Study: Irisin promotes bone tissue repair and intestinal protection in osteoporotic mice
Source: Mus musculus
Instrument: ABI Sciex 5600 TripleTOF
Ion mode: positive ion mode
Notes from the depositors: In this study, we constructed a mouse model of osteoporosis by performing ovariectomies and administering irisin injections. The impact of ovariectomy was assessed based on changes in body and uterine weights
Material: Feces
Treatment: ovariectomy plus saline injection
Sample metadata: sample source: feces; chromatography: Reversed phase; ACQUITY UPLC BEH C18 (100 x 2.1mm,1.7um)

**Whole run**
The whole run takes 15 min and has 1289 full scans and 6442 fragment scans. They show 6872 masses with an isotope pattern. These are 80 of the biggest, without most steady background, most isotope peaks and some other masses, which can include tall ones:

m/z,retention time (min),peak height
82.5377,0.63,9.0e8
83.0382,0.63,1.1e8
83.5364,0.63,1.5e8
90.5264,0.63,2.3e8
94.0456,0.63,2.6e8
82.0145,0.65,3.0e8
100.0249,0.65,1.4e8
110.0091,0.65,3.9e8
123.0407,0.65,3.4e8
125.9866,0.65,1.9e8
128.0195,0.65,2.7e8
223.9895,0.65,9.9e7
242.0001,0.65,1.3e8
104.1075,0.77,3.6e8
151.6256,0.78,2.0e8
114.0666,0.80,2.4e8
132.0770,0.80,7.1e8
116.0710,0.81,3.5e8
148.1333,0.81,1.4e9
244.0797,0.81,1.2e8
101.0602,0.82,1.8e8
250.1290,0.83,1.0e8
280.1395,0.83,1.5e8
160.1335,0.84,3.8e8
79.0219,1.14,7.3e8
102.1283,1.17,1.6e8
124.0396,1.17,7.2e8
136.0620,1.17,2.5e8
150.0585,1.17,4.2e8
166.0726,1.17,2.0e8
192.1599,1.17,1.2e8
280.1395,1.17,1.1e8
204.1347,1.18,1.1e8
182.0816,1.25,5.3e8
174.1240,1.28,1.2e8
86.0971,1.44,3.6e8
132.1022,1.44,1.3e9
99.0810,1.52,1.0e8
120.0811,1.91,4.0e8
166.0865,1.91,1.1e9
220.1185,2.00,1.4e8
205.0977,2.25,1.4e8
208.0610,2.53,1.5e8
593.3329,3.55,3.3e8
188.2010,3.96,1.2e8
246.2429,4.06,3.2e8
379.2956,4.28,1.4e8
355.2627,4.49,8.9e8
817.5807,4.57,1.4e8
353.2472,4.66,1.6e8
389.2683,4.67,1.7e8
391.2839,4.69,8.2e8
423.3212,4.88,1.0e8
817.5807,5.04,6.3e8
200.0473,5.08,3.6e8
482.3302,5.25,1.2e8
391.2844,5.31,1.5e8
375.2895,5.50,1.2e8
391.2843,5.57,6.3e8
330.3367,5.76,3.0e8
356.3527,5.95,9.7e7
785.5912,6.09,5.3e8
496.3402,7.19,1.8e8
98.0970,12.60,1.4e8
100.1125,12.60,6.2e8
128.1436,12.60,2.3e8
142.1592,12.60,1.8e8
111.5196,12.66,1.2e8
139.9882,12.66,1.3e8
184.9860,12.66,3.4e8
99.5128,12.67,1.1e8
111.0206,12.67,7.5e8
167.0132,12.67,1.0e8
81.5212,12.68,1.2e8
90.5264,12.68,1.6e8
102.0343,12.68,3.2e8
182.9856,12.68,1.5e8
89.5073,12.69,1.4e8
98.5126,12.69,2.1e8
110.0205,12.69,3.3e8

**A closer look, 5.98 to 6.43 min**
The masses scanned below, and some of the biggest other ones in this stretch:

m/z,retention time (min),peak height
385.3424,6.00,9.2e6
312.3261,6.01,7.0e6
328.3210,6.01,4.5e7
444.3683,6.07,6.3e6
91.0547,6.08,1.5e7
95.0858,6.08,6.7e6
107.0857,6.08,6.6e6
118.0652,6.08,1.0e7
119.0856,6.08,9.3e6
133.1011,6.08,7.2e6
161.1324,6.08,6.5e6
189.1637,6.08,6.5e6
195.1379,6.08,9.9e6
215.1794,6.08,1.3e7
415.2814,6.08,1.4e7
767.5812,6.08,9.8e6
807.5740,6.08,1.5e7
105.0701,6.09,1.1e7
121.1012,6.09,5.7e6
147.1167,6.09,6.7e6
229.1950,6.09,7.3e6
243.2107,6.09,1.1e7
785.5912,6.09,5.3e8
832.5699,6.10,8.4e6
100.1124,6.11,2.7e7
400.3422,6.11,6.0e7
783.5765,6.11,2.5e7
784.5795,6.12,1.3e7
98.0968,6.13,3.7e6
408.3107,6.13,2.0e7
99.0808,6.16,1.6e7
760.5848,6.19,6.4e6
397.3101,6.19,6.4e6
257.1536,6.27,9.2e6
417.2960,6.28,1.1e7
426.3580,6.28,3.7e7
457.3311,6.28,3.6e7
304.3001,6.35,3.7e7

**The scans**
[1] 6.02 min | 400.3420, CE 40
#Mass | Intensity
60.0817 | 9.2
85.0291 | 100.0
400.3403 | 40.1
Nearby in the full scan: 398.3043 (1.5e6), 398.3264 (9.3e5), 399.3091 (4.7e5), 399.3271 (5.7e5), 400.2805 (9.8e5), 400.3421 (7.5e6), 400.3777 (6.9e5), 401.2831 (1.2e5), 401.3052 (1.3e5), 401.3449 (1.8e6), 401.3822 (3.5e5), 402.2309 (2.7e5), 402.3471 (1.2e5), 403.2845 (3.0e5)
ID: The ion is C23H46NO4+. Class: Fatty Acyls.
Peak formulas, by exact mass: 60.0817 C3H10N+; 85.0291 C4H5O2+; 400.3403 C23H46NO4+ (precursor)

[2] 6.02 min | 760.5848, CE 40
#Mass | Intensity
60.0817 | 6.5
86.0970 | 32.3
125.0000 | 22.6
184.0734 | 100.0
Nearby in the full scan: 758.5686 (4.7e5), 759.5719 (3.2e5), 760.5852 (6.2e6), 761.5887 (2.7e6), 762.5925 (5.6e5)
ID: Fragments are those of a phosphatidylcholine. Mass fits PC 34:1, C42H82NO8P, as [M+H]+.
Peak formulas, by exact mass: 60.0817 C3H10N+; 86.0970 C5H12N+; 125.0000 C2H6O4P+; 184.0734 C5H15NO4P+

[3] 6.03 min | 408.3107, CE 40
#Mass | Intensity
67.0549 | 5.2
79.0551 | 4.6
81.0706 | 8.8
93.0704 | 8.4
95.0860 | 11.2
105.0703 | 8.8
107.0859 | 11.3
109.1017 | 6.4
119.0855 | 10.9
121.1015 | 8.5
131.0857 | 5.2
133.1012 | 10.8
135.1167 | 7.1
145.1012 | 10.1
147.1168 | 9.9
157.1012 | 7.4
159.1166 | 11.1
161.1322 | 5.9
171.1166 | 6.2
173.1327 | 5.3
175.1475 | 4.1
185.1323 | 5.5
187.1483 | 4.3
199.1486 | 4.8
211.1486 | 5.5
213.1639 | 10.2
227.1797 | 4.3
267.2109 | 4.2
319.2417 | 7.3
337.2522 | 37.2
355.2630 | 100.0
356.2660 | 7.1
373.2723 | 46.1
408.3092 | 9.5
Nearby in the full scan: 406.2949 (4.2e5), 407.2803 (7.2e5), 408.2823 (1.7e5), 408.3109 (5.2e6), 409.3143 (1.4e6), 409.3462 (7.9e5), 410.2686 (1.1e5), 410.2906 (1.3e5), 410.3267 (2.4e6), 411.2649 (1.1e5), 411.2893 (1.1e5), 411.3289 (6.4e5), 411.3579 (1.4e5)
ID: The ion is C24H42NO4+. Class: Steroids and steroid derivatives.
Structure candidates for C24H38O4 [M+NH4]+, most likely first: Apocholic acid, CC(CCC(=O)O)C1CCC2=C3CCC4CC(O)CCC4(C)C3CC(O)C21C 0.37; 7alpha-hydroxy-3-oxo-5beta-cholan-24-oate, CC(CCC(=O)O)C1CCC2C3C(O)CC4CC(=O)CCC4(C)C3CCC12C 0.07; none of these 0.56
Peak formulas, by exact mass: 67.0549 C5H7+; 79.0551 C6H7+; 81.0706 C6H9+; 93.0704 C7H9+; 95.0860 C7H11+; 105.0703 C8H9+; 107.0859 C8H11+; 109.1017 C8H13+; 119.0855 C9H11+; 121.1015 C9H13+; 131.0857 C10H11+; 133.1012 C10H13+; 135.1167 C10H15+; 145.1012 C11H13+; 147.1168 C11H15+; 157.1012 C12H13+; 159.1166 C12H15+; 161.1322 C12H17+; 171.1166 C13H15+; 173.1327 C13H17+; 185.1323 C14H17+; 187.1483 C14H19+; 199.1486 C15H19+; 211.1486 C16H19+; 213.1639 C16H21+; 319.2417 C24H31+; 355.2630 C24H35O2+ (loss of 2 H2O + NH3); 408.3092 C24H42NO4+ (precursor)

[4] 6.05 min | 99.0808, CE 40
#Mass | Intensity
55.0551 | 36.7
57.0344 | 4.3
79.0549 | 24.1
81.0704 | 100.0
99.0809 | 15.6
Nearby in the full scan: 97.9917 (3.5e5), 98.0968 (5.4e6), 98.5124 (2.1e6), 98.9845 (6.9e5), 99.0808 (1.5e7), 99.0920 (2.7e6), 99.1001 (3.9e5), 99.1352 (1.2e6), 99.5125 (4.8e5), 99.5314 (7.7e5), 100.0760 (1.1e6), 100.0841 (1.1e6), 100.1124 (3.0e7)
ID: C6H11O+; most likely C6H10O as [M+H]+. No structure assigned.
Structure candidates for C6H10O [M+H]+, most likely first: Cyclohexanone, O=C1CCCCC1 0.18; 3-methylcyclopentanone, CC1CCC(=O)C1 0.08; 4-hexen-3-one, CC=CC(=O)CC 0.07; none of these 0.67
Peak formulas, by exact mass: 55.0551 C4H7+ (loss of C2H4O); 57.0344 C3H5O+ (loss of C3H6); 81.0704 C6H9+ (loss of H2O); 99.0809 C6H11O+ (precursor)

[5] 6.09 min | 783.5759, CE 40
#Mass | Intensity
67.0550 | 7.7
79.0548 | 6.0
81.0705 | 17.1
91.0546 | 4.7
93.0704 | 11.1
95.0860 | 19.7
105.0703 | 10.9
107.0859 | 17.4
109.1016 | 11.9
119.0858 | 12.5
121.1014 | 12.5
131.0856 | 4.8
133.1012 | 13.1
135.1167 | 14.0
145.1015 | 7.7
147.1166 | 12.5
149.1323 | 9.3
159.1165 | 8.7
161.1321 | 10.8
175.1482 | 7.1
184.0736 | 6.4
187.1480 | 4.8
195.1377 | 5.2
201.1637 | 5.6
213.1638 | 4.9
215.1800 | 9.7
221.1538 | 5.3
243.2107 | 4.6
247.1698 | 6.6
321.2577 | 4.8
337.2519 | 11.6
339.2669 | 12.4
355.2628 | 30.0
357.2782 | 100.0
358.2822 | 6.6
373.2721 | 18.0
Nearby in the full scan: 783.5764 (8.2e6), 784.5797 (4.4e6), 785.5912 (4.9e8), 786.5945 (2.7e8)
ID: Ion formula probably C48H79O8+.

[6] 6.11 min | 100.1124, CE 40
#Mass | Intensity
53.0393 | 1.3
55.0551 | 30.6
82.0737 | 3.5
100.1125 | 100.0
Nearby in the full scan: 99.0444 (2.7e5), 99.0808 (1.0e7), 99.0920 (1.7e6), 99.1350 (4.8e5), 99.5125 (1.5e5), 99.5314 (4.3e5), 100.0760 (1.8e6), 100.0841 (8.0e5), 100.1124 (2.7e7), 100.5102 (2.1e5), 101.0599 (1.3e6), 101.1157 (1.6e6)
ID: The ion is C6H14N+.
Peak formulas, by exact mass: 53.0393 C4H5+; 55.0551 C4H7+ (loss of C2H7N); 100.1125 C6H14N+ (precursor)

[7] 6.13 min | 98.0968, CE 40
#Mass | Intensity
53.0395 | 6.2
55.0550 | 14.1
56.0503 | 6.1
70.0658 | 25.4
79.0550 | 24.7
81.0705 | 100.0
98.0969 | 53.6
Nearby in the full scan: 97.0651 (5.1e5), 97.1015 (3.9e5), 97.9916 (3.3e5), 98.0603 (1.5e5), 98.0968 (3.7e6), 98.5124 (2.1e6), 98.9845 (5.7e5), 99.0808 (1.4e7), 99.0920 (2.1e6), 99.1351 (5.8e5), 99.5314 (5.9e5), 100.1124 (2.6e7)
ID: C6H12N+; most likely C6H11N as [M+H]+. No structure assigned.
Peak formulas, by exact mass: 53.0395 C4H5+ (loss of C2H7N); 55.0550 C4H7+ (loss of C2H5N); 56.0503 C3H6N+ (loss of C3H6); 70.0658 C4H8N+ (loss of C2H4); 81.0705 C6H9+ (loss of NH3); 98.0969 C6H12N+ (precursor)

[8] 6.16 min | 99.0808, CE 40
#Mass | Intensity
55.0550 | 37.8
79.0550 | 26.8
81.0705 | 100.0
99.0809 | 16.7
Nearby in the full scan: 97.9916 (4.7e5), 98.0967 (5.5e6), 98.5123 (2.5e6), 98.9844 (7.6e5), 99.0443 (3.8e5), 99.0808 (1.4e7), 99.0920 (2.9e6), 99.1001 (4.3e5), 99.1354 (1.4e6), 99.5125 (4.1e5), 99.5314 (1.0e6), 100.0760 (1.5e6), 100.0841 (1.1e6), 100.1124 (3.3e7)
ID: C6H11O+; most likely C6H10O as [M+H]+. No structure assigned.
Structure candidates for C6H10O [M+H]+, most likely first: Cyclohexanone, O=C1CCCCC1 0.18; 3-methylcyclopentanone, CC1CCC(=O)C1 0.08; 4-hexen-3-one, CC=CC(=O)CC 0.07; none of these 0.67
Peak formulas, by exact mass: 55.0550 C4H7+ (loss of C2H4O); 81.0705 C6H9+ (loss of H2O); 99.0809 C6H11O+ (precursor)

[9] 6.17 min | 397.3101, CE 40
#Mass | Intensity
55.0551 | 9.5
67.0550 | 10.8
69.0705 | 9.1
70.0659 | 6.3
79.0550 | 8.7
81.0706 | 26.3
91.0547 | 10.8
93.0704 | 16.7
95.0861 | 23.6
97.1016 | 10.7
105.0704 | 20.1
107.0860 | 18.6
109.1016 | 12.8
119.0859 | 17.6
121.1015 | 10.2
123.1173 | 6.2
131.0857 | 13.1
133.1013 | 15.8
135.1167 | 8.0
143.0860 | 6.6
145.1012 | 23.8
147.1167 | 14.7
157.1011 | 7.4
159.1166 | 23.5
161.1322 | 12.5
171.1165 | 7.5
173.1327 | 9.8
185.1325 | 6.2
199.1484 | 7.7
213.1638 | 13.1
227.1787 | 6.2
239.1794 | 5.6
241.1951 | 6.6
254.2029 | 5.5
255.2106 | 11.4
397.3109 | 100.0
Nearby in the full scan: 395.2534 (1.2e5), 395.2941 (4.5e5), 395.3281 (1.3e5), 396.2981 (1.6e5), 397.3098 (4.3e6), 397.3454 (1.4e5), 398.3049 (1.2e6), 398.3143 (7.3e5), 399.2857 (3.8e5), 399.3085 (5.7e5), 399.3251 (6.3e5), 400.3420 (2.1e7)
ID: Formula only (level 4): ion C27H41O2+; adduct uncertain.
Peak formulas, by exact mass: 55.0551 C4H7+; 67.0550 C5H7+; 69.0705 C5H9+; 79.0550 C6H7+; 81.0706 C6H9+; 91.0547 C7H7+; 93.0704 C7H9+; 95.0861 C7H11+; 97.1016 C7H13+; 105.0704 C8H9+; 107.0860 C8H11+; 109.1016 C8H13+; 119.0859 C9H11+; 121.1015 C9H13+; 123.1173 C9H15+; 131.0857 C10H11+; 133.1013 C10H13+; 135.1167 C10H15+; 143.0860 C11H11+; 145.1012 C11H13+; 147.1167 C11H15+; 157.1011 C12H13+; 159.1166 C12H15+; 161.1322 C12H17+; 171.1165 C13H15+; 173.1327 C13H17+; 185.1325 C14H17+; 199.1484 C15H19+; 213.1638 C16H21+; 239.1794 C18H23+; 241.1951 C18H25+; 254.2029 C19H26+•; 255.2106 C19H27+; 397.3109 C27H41O2+ (precursor)

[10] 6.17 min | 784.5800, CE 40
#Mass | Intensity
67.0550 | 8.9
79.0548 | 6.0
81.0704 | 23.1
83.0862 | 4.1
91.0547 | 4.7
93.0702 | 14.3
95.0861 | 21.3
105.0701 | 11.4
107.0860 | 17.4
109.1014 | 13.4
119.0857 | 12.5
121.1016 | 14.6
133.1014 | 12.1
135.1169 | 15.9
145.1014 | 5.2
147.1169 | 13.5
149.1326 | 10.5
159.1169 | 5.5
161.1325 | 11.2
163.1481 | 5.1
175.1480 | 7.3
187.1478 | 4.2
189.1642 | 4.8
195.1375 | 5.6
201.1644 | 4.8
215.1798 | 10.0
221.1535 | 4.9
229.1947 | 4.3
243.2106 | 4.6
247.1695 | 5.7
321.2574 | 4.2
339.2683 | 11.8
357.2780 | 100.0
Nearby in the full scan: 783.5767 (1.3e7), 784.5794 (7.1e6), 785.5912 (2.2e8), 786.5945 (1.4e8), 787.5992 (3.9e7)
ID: Ion formula probably C40H82NO13+. The call may need more than this one scan.
Structure candidates for C40H78O13 [M+NH4]+, most likely first: CCCCCCCCC=CCCCCCCCC(=O)OCCOCCOCCOCCOCCOCCOCCOCCOCCOCCOCCO (in silico) 0.13; none of these 0.87
Peak formulas, by exact mass: 67.0550 C5H7+; 79.0548 C6H7+; 81.0704 C6H9+; 83.0862 C6H11+; 91.0547 C7H7+; 93.0702 C7H9+; 95.0861 C7H11+; 105.0701 C8H9+; 107.0860 C8H11+; 109.1014 C8H13+; 119.0857 C9H11+; 121.1016 C9H13+; 133.1014 C10H13+; 135.1169 C10H15+; 145.1014 C11H13+; 147.1169 C11H15+; 149.1326 C11H17+; 159.1169 C12H15+; 161.1325 C12H17+; 163.1481 C12H19+; 175.1480 C13H19+; 189.1642 C14H21+; 201.1644 C15H21+; 215.1798 C16H23+; 221.1535 C14H21O2+; 243.2106 C18H27+; 247.1695 C16H23O2+; 321.2574 C24H33+; 339.2683 C24H35O+

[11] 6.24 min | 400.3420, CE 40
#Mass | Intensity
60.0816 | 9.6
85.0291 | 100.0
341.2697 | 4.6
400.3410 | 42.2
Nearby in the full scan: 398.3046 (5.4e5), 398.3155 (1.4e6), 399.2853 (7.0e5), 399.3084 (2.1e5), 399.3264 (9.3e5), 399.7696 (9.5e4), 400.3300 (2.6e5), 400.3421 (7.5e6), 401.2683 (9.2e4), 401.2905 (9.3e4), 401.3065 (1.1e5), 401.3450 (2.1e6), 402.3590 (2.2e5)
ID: The ion is C23H46NO4+. Class: Fatty Acyls.
Peak formulas, by exact mass: 60.0816 C3H10N+; 85.0291 C4H5O2+; 341.2697 C20H37O4+ (loss of C3H9N); 400.3410 C23H46NO4+ (precursor)

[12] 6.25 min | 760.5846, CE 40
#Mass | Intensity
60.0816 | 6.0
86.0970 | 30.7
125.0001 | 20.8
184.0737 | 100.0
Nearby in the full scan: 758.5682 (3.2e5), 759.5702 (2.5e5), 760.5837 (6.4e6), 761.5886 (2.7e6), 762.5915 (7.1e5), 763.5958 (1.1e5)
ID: [M+H]+ of PC 34:1, C42H82NO8P (rule-based lipid annotation).
Peak formulas, by exact mass: 60.0816 C3H10N+; 86.0970 C5H12N+; 125.0001 C2H6O4P+; 184.0737 C5H15NO4P+

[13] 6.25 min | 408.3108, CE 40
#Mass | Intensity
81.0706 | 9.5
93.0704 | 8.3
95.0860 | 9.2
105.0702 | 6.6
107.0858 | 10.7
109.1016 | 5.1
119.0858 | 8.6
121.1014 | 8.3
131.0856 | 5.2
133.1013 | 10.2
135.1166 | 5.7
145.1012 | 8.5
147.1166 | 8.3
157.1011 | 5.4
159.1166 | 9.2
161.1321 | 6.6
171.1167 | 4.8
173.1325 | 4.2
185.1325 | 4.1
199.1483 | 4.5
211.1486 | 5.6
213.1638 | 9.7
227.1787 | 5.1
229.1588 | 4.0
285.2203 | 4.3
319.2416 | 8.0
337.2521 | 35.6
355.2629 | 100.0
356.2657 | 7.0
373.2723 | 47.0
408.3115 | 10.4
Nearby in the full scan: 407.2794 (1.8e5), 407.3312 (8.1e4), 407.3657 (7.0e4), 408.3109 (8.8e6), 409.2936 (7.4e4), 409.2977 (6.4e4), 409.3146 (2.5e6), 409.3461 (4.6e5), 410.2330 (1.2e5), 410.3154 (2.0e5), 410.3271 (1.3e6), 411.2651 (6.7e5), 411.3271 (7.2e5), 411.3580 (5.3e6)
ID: The ion is C24H42NO4+. Class: Steroids and steroid derivatives.
Structure candidates for C24H38O4 [M+NH4]+, most likely first: Apocholic acid, CC(CCC(=O)O)C1CCC2=C3CCC4CC(O)CCC4(C)C3CC(O)C21C 0.37; 7alpha-hydroxy-3-oxo-5beta-cholan-24-oate, CC(CCC(=O)O)C1CCC2C3C(O)CC4CC(=O)CCC4(C)C3CCC12C 0.07; none of these 0.56
Peak formulas, by exact mass: 81.0706 C6H9+; 93.0704 C7H9+; 95.0860 C7H11+; 105.0702 C8H9+; 107.0858 C8H11+; 109.1016 C8H13+; 119.0858 C9H11+; 121.1014 C9H13+; 131.0856 C10H11+; 133.1013 C10H13+; 135.1166 C10H15+; 145.1012 C11H13+; 147.1166 C11H15+; 157.1011 C12H13+; 159.1166 C12H15+; 161.1321 C12H17+; 171.1167 C13H15+; 173.1325 C13H17+; 185.1325 C14H17+; 199.1483 C15H19+; 211.1486 C16H19+; 213.1638 C16H21+; 355.2629 C24H35O2+ (loss of 2 H2O + NH3); 408.3115 C24H42NO4+ (precursor)

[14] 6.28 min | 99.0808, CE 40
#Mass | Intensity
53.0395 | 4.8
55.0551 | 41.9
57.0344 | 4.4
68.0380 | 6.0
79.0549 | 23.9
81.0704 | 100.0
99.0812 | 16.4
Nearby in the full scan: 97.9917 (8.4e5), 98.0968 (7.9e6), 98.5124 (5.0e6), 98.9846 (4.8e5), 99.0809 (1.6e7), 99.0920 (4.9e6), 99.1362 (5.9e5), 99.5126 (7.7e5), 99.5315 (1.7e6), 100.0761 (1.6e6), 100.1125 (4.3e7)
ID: C6H11O+; most likely C6H10O as [M+H]+. No structure assigned.
Structure candidates for C6H10O [M+H]+, most likely first: Cyclohexanone, O=C1CCCCC1 0.18; 3-methylcyclopentanone, CC1CCC(=O)C1 0.08; 4-hexen-3-one, CC=CC(=O)CC 0.07; none of these 0.67
Peak formulas, by exact mass: 53.0395 C4H5+ (loss of C2H6O); 55.0551 C4H7+ (loss of C2H4O); 57.0344 C3H5O+ (loss of C3H6); 81.0704 C6H9+ (loss of H2O); 99.0812 C6H11O+ (precursor)

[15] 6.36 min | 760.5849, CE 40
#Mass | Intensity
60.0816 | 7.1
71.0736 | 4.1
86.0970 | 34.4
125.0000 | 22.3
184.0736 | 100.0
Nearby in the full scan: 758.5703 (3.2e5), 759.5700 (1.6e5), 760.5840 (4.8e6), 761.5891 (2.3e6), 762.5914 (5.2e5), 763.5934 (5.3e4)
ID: Level 3: PC 34:1 | C42H82NO8P | [M+H]+.
Peak formulas, by exact mass: 60.0816 C3H10N+; 86.0970 C5H12N+; 125.0000 C2H6O4P+; 184.0736 C5H15NO4P+

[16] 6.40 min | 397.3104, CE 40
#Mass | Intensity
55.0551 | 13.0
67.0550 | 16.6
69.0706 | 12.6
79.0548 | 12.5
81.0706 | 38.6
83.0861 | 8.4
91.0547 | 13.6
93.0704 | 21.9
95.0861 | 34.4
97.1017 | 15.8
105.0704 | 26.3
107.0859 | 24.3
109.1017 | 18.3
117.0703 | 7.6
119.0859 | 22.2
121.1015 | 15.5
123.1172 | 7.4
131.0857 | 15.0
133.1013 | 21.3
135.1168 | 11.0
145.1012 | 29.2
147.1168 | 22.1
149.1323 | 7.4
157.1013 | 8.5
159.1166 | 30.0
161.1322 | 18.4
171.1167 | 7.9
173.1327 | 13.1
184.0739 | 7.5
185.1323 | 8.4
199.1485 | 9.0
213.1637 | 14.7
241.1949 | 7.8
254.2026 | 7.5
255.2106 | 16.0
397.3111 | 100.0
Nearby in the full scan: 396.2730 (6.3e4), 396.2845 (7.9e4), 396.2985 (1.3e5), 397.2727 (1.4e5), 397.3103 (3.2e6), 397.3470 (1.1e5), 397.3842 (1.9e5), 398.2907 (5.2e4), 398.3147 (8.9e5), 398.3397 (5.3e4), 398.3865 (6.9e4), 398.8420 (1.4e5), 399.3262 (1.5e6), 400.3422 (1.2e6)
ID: The ion is C27H41O2+. Class: Steroids and steroid derivatives.
Structure candidates, most likely first: 3beta,7alpha-Dihydroxy-5-cholestenoate, CC(CCCC(C)C1CCC2C3C(O)C=C4CC(O)CCC4(C)C3CCC12C)C(=O)O as [M+H-2H2O]+ 0.22; CC(CCCC(C)C1CCC2C3C=CC4=CC(O)CCC4(C)C3CCC12C)C(=O)O as [M+H-H2O]+ 0.04; 3beta,4beta-dihydroxycholest-5-en-26-oate, CC(CCCC(C)C1CCC2C3CC=C4C(O)C(O)CCC4(C)C3CCC12C)C(=O)O as [M+H-2H2O]+ 0.04; none of these 0.70
Peak formulas, by exact mass: 55.0551 C4H7+; 67.0550 C5H7+; 69.0706 C5H9+; 79.0548 C6H7+; 81.0706 C6H9+; 83.0861 C6H11+; 91.0547 C7H7+; 93.0704 C7H9+; 95.0861 C7H11+; 97.1017 C7H13+; 105.0704 C8H9+; 107.0859 C8H11+; 109.1017 C8H13+; 117.0703 C9H9+; 119.0859 C9H11+; 121.1015 C9H13+; 123.1172 C9H15+; 131.0857 C10H11+; 133.1013 C10H13+; 135.1168 C10H15+; 145.1012 C11H13+; 147.1168 C11H15+; 149.1323 C11H17+; 157.1013 C12H13+; 159.1166 C12H15+; 161.1322 C12H17+; 171.1167 C13H15+; 173.1327 C13H17+; 185.1323 C14H17+; 199.1485 C15H19+; 213.1637 C16H21+; 241.1949 C18H25+; 255.2106 C19H27+; 397.3111 C27H41O2+ (precursor)

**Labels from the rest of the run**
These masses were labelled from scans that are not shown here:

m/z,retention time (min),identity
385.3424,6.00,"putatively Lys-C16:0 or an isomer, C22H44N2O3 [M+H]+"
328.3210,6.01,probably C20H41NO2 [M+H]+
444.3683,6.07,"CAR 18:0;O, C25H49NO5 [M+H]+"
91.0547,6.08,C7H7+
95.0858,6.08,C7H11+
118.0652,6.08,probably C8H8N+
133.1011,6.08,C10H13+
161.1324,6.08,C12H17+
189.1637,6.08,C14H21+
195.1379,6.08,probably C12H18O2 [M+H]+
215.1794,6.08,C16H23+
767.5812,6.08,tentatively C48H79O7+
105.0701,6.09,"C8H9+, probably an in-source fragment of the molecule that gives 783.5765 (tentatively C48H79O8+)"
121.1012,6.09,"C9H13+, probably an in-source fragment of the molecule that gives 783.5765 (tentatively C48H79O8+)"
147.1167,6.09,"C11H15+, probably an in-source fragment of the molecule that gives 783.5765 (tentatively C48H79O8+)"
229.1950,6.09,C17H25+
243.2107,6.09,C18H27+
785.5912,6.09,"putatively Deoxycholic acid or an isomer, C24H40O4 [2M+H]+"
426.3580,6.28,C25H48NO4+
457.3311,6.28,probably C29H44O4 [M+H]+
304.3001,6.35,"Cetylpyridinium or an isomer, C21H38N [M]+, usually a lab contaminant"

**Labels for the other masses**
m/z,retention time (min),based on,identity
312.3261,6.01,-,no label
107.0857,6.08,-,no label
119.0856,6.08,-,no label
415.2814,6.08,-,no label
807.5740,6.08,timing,probably [2M+Na]+ of the molecule that gives 785.5912 (putatively Deoxycholic acid or an isomer)
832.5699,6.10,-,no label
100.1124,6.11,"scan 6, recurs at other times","C6H14N+ (perhaps background, or a peak's tail)"
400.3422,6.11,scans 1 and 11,C23H46NO4+
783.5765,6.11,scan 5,tentatively C48H79O8+
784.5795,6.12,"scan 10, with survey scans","probably an isotope peak of 783.5765, and not the ion that its scan alone suggests"
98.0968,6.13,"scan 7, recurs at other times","probably C6H11N [M+H]+ (perhaps background, or a peak's tail)"
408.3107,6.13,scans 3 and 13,C24H42NO4+
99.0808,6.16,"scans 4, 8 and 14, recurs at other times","probably C6H10O [M+H]+ (perhaps background, or a peak's tail)"
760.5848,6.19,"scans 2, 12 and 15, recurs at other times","PC 34:1, C42H82NO8P [M+H]+ (perhaps background, or a peak's tail)"
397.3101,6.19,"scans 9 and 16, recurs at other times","C27H41O2+ (perhaps background, or a peak's tail)"
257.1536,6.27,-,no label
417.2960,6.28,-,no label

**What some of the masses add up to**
- At 6.09 min, 2 masses probably come from one molecule, putatively Deoxycholic acid or an isomer (C24H40O4): 785.5912 [2M+H]+ and 807.5740 [2M+Na]+.